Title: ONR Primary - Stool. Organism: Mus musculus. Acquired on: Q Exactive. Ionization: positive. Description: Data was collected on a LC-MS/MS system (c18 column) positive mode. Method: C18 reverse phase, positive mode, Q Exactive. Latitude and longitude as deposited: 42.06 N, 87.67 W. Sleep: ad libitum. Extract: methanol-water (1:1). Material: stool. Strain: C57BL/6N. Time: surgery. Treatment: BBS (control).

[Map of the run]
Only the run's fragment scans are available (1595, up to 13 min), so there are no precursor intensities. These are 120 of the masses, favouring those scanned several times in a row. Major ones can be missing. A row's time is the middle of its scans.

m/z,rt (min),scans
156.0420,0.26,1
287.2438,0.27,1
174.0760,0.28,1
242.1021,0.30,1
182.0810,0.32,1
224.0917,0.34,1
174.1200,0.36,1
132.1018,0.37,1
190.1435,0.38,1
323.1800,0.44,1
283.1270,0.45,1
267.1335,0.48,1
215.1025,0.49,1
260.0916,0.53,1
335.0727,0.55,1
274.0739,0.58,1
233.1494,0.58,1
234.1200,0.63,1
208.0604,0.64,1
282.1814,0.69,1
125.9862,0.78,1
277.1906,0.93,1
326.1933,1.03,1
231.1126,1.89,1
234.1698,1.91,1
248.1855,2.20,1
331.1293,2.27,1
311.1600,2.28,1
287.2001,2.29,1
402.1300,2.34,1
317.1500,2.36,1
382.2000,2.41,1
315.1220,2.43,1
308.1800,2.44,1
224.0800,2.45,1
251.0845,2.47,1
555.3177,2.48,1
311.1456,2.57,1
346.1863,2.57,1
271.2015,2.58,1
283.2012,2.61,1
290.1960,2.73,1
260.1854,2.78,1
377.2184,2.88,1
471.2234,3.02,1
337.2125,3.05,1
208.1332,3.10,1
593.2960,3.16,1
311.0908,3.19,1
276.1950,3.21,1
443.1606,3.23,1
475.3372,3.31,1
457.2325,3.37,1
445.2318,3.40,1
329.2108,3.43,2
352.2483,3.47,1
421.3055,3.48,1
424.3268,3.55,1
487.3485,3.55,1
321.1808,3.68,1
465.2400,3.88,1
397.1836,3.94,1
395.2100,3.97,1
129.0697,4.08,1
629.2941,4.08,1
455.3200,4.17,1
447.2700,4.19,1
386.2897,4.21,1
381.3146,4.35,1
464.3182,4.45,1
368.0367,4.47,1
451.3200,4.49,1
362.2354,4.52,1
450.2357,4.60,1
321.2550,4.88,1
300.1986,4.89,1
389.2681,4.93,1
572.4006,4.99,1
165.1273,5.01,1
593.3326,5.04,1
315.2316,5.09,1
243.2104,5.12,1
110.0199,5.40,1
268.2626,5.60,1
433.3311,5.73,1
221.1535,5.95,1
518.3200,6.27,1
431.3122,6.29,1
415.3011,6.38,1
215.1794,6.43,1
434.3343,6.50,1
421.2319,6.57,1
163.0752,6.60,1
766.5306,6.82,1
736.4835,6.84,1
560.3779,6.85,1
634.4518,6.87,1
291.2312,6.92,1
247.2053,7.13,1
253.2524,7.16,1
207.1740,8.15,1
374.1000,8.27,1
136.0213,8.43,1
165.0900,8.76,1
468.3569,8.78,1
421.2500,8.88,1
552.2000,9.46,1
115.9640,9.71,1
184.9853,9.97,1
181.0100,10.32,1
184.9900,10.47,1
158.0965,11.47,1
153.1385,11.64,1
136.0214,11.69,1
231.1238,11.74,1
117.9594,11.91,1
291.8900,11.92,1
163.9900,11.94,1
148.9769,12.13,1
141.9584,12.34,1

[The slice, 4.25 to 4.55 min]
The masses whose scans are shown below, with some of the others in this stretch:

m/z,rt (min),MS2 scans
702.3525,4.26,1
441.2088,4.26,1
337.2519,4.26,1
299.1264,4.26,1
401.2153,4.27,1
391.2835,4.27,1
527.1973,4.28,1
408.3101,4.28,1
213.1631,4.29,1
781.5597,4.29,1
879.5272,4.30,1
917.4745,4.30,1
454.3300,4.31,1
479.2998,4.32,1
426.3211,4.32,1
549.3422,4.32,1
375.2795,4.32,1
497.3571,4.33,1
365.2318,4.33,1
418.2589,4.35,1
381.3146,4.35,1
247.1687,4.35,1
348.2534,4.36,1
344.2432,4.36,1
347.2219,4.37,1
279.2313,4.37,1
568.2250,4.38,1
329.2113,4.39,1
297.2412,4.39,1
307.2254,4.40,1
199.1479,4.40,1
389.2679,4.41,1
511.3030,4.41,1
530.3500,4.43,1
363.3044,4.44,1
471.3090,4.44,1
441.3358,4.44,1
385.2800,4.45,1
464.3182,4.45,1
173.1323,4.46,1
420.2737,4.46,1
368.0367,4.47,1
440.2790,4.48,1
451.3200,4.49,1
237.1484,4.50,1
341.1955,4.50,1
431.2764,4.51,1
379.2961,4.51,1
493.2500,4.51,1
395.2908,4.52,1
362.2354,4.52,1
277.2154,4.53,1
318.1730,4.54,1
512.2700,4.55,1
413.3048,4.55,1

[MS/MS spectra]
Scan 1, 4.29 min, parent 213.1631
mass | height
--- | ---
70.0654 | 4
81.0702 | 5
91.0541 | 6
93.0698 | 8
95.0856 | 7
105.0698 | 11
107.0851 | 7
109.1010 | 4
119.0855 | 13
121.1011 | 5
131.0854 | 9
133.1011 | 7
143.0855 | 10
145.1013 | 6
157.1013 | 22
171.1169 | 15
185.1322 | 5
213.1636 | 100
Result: Neutral losses: C2H4 to 185.1322, C3H6 to 171.1169, C4H8 to 157.1013, C5H8 to 145.1013. Low-mass fragments fit 171.1169 C13H15+, 157.1013 C12H13+, 143.0855 C11H11+, 119.0855 C9H11+, 105.0698 C8H9+. No formula scored well. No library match.

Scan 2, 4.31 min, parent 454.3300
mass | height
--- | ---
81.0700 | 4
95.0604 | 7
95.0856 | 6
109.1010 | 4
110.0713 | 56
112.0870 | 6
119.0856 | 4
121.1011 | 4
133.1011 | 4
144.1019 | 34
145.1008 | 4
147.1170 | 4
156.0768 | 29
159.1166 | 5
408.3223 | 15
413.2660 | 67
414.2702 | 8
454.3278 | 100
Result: Low-mass fragments fit 156.0768 C6H10N3O2+, 144.1019 C7H14NO2+, 112.0870 C5H10N3+, 110.0713 C5H8N3+, 95.0604 C5H7N2+. No formula scored well. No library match.

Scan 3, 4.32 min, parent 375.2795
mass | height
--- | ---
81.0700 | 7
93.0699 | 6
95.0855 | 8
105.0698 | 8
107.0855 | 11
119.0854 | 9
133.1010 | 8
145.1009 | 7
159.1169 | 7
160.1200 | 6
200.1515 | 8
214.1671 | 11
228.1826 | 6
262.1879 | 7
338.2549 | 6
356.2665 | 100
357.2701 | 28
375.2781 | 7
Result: Low-mass fragments fit 133.1010 C10H13+, 119.0854 C9H11+, 107.0855 C8H11+, 105.0698 C8H9+, 95.0855 C7H11+. No formula scored well. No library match.

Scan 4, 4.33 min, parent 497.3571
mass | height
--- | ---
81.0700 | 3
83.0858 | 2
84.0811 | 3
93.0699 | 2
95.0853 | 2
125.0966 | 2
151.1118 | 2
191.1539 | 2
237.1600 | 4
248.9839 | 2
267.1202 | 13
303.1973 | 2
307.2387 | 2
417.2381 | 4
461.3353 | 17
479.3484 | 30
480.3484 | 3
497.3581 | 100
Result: Neutral losses: H2O to 479.3484, 2 H2O to 461.3353. Assigned product ions: 479.3484 C27H47N2O5+, 461.3353 C27H45N2O4+, 237.1600 C13H21N2O2+. Tentative composition C27H49N2O6+.

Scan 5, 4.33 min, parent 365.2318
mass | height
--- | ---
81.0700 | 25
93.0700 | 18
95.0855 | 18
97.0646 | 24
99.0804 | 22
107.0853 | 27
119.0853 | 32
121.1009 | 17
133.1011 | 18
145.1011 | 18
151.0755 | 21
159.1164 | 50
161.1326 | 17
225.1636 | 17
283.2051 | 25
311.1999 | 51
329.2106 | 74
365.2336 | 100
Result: Assigned ions: 329.2106 C21H29O3+, 311.1999 C21H27O2+, 159.1164 C12H15+, 119.0853 C9H11+, 107.0853 C8H11+, 81.0700 C6H9+. Composition C21H33O5+; not identified further.

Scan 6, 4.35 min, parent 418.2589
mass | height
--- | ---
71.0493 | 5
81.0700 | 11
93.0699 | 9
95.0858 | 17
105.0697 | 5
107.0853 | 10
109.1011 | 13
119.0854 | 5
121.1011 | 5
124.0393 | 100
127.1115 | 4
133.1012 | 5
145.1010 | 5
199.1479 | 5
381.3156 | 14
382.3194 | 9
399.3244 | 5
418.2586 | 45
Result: Candidate ion formulas, none certain: C24H36NO5+ 0.58. Assuming C24H36NO5+: peaks explained: 109.1011 C8H13+, 95.0858 C7H11+. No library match.

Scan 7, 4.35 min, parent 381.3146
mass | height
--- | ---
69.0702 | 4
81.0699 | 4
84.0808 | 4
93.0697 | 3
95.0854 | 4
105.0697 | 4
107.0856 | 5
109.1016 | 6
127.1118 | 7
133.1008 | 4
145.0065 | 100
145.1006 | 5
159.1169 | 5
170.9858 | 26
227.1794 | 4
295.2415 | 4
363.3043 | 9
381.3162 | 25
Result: Peaks explained: 363.3043 C27H39+, 127.1118 C8H15O+. Composition C27H41O+; not identified further. Much of the strong signal is not assigned to this ion.

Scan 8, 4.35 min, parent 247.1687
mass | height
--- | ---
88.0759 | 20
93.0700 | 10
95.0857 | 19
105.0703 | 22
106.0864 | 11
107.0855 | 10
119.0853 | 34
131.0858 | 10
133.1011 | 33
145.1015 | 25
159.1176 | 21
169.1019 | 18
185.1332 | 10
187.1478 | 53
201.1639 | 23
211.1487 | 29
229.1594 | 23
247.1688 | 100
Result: Neutral losses: H2O to 229.1594, 2 H2O to 211.1487, CH2O2 to 201.1639, C2H4O2 to 187.1478. Low-mass fragments fit 145.1015 C11H13+, 133.1011 C10H13+, 119.0853 C9H11+, 105.0703 C8H9+, 95.0857 C7H11+. No formula scored well. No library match.

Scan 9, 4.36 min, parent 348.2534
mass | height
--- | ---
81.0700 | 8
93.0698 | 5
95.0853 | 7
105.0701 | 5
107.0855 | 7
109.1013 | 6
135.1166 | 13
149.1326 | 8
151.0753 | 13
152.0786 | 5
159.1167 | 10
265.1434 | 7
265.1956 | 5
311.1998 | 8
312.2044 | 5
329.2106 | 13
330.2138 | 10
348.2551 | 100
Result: Assigned ions: 159.1167 C12H15+, 151.0753 C9H11O2+, 135.1166 C10H15+. Tentative composition C21H34NO3+.

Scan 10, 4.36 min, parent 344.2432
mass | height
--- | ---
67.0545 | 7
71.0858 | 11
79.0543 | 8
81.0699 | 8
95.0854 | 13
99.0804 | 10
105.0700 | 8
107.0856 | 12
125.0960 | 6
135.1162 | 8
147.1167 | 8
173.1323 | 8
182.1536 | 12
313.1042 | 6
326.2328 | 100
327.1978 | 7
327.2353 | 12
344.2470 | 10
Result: Fragment formulas: 326.2328 C18H32NO4+, 95.0854 C7H11+. Ion C18H34NO5+, likely [M+H]+ of C18H33NO5; structure open.

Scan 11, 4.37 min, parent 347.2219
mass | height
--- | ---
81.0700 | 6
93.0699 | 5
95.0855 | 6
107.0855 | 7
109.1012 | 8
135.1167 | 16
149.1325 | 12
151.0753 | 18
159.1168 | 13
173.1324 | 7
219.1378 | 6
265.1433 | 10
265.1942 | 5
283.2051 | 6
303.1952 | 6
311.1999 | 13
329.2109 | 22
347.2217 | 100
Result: Fragments: 329.2109 C21H29O3+, 311.1999 C21H27O2+, 159.1168 C12H15+, 151.0753 C9H11O2+, 149.1325 C11H17+, 135.1167 C10H15+. Ion C21H31O4+, likely [M+H]+ of C21H30O4; structure open.
Possible structures for C21H30O4 [M+H]+ (probability): CC12CCCC=C1CCC1C2C(=O)CC2(C)C1CCC2(O)C(=O)CO 0.11; CC12CCC3C(CCC4CCCCC43C)C1=CC(=O)C2C(=O)C(O)O 0.05; CC12CC(=O)C3C(CCC4CC(O)CCC43C)C1CCC2C(=O)C=O (in silico) 0.04; not listed 0.80

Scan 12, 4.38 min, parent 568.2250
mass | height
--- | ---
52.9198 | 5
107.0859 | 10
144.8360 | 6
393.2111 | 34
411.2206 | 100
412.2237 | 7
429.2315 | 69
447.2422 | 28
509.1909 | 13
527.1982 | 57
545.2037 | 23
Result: Low-mass fragments fit 107.0859 C8H11+. No formula scored well. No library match.

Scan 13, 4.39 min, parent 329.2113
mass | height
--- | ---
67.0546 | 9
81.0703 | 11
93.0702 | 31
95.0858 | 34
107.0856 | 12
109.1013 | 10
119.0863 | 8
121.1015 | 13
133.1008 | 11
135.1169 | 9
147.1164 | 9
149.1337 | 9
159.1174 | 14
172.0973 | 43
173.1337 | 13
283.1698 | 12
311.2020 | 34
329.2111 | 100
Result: Comes out with scan 11, and the two masses fit one molecule, C21H30O4, as [M+H]+ there and [M+H-H2O]+ here. Without that clue: Neutral losses: H2O to 311.2020, C2H6O to 283.1698. Low-mass fragments fit 159.1174 C12H15+, 121.1015 C9H13+, 107.0856 C8H11+, 95.0858 C7H11+, 93.0702 C7H9+. No formula scored well. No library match.

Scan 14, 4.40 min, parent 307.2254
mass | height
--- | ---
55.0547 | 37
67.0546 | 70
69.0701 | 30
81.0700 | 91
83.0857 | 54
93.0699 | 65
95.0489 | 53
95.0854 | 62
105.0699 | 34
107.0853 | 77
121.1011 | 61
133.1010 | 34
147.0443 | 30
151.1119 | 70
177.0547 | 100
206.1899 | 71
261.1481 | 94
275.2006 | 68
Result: Neutral losses: CH4O to 275.2006. Low-mass fragments fit 151.1119 C10H15O+, 107.0853 C8H11+, 93.0699 C7H9+, 81.0700 C6H9+, 67.0546 C5H7+. No formula scored well. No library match.

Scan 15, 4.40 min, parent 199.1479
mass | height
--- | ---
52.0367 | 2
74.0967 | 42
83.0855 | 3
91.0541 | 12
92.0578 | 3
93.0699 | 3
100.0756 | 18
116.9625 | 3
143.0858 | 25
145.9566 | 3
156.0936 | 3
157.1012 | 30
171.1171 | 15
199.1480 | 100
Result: Neutral losses: C2H4 to 171.1171, C3H6 to 157.1012, C4H8 to 143.0858. Fragments: 171.1171 C13H15+, 157.1012 C12H13+, 143.0858 C11H11+, 91.0541 C7H7+. Composition C15H19+; not identified further.

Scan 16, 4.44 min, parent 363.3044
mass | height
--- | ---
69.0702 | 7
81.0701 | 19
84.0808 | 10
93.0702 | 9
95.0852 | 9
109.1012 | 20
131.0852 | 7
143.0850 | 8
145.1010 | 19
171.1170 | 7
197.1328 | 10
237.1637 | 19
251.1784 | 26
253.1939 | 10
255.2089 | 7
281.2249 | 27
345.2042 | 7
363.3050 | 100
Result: Low-mass fragments fit 145.1010 C11H13+, 109.1012 C8H13+, 95.0852 C7H11+, 84.0808 C5H10N+, 81.0701 C6H9+. No formula scored well. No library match.

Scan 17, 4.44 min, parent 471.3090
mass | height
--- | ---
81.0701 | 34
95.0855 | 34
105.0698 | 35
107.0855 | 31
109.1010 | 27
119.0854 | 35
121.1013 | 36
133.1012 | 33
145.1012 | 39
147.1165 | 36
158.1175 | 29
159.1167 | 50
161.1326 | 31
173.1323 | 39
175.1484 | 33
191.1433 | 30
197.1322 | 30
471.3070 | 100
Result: Low-mass fragments fit 173.1323 C13H17+, 159.1167 C12H15+, 147.1165 C11H15+, 145.1012 C11H13+, 121.1013 C9H13+. No formula scored well. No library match.

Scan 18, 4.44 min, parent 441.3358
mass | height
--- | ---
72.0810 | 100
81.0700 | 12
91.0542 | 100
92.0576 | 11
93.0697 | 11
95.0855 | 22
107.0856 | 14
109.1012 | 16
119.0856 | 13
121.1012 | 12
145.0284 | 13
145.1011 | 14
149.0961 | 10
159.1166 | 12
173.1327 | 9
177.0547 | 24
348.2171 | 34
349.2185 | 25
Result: Fragments: 177.0547 C10H9O3+, 145.1011 C11H13+, 109.1012 C8H13+, 107.0856 C8H11+, 95.0855 C7H11+, 91.0542 C7H7+. Tentative composition C29H45O3+.

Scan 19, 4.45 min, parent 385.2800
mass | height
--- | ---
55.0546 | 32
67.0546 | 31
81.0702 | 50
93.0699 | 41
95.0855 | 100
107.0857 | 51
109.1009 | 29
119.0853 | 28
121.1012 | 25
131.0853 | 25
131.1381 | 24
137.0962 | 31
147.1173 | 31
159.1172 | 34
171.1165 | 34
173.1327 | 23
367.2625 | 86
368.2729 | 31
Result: Low-mass fragments fit 159.1172 C12H15+, 107.0857 C8H11+, 95.0855 C7H11+, 93.0699 C7H9+, 81.0702 C6H9+. No formula scored well. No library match.

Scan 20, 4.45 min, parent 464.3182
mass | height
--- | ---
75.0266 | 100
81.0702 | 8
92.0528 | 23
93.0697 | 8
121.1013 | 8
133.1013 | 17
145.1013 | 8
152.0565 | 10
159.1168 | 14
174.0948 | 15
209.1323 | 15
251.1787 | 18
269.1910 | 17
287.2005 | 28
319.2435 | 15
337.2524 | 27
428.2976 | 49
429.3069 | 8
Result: Neutral losses: 2 H2O to 428.2976. Fragments: 428.2976 C27H42NOS+, 287.2005 C19H27O2+, 75.0266 C3H7S+. Tentative composition C27H46NO3S+. Class: Steroids and steroid derivatives.

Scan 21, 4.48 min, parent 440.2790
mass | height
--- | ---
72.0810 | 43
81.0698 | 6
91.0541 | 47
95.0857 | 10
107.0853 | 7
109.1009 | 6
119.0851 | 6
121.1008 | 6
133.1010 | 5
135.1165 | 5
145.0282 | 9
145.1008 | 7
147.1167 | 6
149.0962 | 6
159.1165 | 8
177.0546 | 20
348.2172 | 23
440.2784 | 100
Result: Assigned product ions: 348.2172 C20H30NO4+, 91.0541 C7H7+, 72.0810 C4H10N+. Composition C27H38NO4+; not identified further.

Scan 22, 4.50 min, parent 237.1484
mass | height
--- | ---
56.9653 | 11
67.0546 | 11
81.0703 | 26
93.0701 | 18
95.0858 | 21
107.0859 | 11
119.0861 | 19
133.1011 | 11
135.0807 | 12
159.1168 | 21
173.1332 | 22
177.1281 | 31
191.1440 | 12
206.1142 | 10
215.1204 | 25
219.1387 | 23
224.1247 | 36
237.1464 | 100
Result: Neutral losses: H2O to 219.1387, CH2O2 to 191.1440, C2H4O2 to 177.1281, CH2O2 + H2O to 173.1332. Low-mass fragments fit 159.1168 C12H15+, 119.0861 C9H11+, 95.0858 C7H11+, 93.0701 C7H9+, 81.0703 C6H9+. No formula scored well. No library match.

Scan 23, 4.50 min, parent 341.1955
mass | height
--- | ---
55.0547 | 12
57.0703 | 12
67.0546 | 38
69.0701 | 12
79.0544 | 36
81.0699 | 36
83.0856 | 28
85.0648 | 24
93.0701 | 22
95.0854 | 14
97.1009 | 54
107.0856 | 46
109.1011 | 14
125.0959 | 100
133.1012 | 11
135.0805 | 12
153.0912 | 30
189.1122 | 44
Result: Peaks explained: 125.0959 C8H13O+, 97.1009 C7H13+. Composition C18H29O6+; not identified further.
Possible structures (probability): 9-[(8-carboxyoctanoyl)oxy]-9-oxononanoic acid, O=C(O)CCCCCCCC(=O)OC(=O)CCCCCCCC(=O)O as [M+H-H2O]+ 0.09; O=C1CCCCCCCC(=O)OC(=O)CCCCCCCC(=O)O1 as [M+H]+ (in silico) 0.07; not listed 0.84

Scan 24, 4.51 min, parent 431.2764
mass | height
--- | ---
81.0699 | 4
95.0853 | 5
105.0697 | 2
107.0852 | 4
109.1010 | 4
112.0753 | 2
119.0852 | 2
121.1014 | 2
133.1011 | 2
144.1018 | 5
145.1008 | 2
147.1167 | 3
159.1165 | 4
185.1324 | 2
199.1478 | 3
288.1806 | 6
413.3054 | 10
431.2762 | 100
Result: Assigned product ions: 159.1165 C12H15+, 147.1167 C11H15+, 109.1010 C8H13+, 107.0852 C8H11+, 95.0853 C7H11+, 81.0699 C6H9+. Tentative composition C24H40NaO5+.

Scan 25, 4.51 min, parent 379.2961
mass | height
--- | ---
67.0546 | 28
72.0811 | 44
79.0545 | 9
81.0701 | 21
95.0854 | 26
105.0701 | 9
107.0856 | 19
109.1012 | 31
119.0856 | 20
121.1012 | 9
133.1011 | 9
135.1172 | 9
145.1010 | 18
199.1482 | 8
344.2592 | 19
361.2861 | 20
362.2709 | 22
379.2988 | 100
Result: Neutral losses: NH3 to 362.2709, H2O to 361.2861, H2O + NH3 to 344.2592. Candidate ion formulas, none certain: C22H39N2O3+ 0.83. The first would be C22H38N2O3 as [M+H]+. Assuming C22H39N2O3+: fragments: 109.1012 C8H13+, 72.0811 C4H10N+, 67.0546 C5H7+. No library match.

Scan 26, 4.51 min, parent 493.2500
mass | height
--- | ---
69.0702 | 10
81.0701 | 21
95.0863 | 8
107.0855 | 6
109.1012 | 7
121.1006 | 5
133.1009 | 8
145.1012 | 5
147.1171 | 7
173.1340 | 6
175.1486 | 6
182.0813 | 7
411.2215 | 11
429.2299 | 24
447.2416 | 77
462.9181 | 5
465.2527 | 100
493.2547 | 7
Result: Low-mass fragments fit 147.1171 C11H15+, 133.1009 C10H13+, 109.1012 C8H13+, 81.0701 C6H9+, 69.0702 C5H9+. Candidate ion formulas, none certain: C32H33N2O3+ 0.26. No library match.

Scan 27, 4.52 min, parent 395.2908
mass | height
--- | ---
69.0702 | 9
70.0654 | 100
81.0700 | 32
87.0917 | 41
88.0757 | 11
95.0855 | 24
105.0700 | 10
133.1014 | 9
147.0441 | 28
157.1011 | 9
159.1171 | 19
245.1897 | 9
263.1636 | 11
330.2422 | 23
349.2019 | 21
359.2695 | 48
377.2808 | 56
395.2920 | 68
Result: Neutral losses: H2O to 377.2808, 2 H2O to 359.2695. Composition C22H39N2O4+; not identified further. A better scan would help confirm this.

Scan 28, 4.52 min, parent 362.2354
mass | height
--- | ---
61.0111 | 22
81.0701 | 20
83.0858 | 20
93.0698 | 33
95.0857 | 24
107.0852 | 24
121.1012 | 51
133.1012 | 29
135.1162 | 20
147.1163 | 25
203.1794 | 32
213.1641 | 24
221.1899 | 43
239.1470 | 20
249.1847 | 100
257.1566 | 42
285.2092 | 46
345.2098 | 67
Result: Fragment formulas: 345.2098 C18H33O4S+, 257.1566 C14H25O2S+, 249.1847 C16H25O2+, 221.1899 C15H25O+, 121.1012 C9H13+, 93.0698 C7H9+. Tentative composition C18H36NO4S+.

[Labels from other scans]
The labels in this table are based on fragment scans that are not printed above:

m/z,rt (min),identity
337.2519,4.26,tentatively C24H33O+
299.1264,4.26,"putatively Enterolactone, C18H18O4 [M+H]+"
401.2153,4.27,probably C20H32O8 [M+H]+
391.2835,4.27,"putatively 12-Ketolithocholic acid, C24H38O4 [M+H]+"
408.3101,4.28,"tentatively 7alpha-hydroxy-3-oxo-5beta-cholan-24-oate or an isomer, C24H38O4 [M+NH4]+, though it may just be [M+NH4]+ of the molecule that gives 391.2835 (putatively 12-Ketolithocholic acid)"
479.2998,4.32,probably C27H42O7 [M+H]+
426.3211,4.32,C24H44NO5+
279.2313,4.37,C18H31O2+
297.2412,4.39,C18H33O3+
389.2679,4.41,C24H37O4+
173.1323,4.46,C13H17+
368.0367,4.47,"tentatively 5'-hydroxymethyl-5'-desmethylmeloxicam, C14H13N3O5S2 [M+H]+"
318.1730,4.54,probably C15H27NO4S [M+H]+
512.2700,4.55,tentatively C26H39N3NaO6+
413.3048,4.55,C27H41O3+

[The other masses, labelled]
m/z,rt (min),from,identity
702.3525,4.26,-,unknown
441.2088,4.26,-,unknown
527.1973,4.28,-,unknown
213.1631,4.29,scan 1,unknown
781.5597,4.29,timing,probably [2M+H]+ of the molecule that gives 391.2835 (putatively 12-Ketolithocholic acid)
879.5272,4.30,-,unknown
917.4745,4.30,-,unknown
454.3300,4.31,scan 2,unknown
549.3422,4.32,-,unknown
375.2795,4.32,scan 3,unknown
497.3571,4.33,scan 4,tentatively C27H49N2O6+
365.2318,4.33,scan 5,C21H33O5+
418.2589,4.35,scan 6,unknown
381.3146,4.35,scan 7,probably C27H41O+ (the spectrum may be mixed)
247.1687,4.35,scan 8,unknown
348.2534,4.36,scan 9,tentatively C21H34NO3+
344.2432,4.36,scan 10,probably C18H33NO5 [M+H]+
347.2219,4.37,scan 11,probably C21H30O4 [M+H]+
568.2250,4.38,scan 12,unknown
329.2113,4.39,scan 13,unknown
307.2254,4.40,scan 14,unknown
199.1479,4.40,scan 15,C15H19+
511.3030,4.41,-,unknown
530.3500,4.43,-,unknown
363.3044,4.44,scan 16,unknown
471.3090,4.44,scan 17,unknown
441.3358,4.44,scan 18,tentatively C29H45O3+
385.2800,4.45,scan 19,unknown
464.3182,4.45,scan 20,tentatively C27H46NO3S+
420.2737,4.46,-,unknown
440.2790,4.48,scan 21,C27H38NO4+
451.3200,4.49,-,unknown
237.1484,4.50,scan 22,unknown
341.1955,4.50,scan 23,C18H29O6+
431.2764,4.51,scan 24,tentatively C24H40NaO5+
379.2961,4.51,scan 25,unknown
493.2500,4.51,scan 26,unknown
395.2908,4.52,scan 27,probably C22H39N2O4+
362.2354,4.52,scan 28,tentatively C18H36NO4S+
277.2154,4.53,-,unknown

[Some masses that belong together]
- At 4.27 min, 2 masses probably come from one molecule, putatively 12-Ketolithocholic acid (C24H38O4): 391.2835 [M+H]+ and 781.5597 [2M+H]+.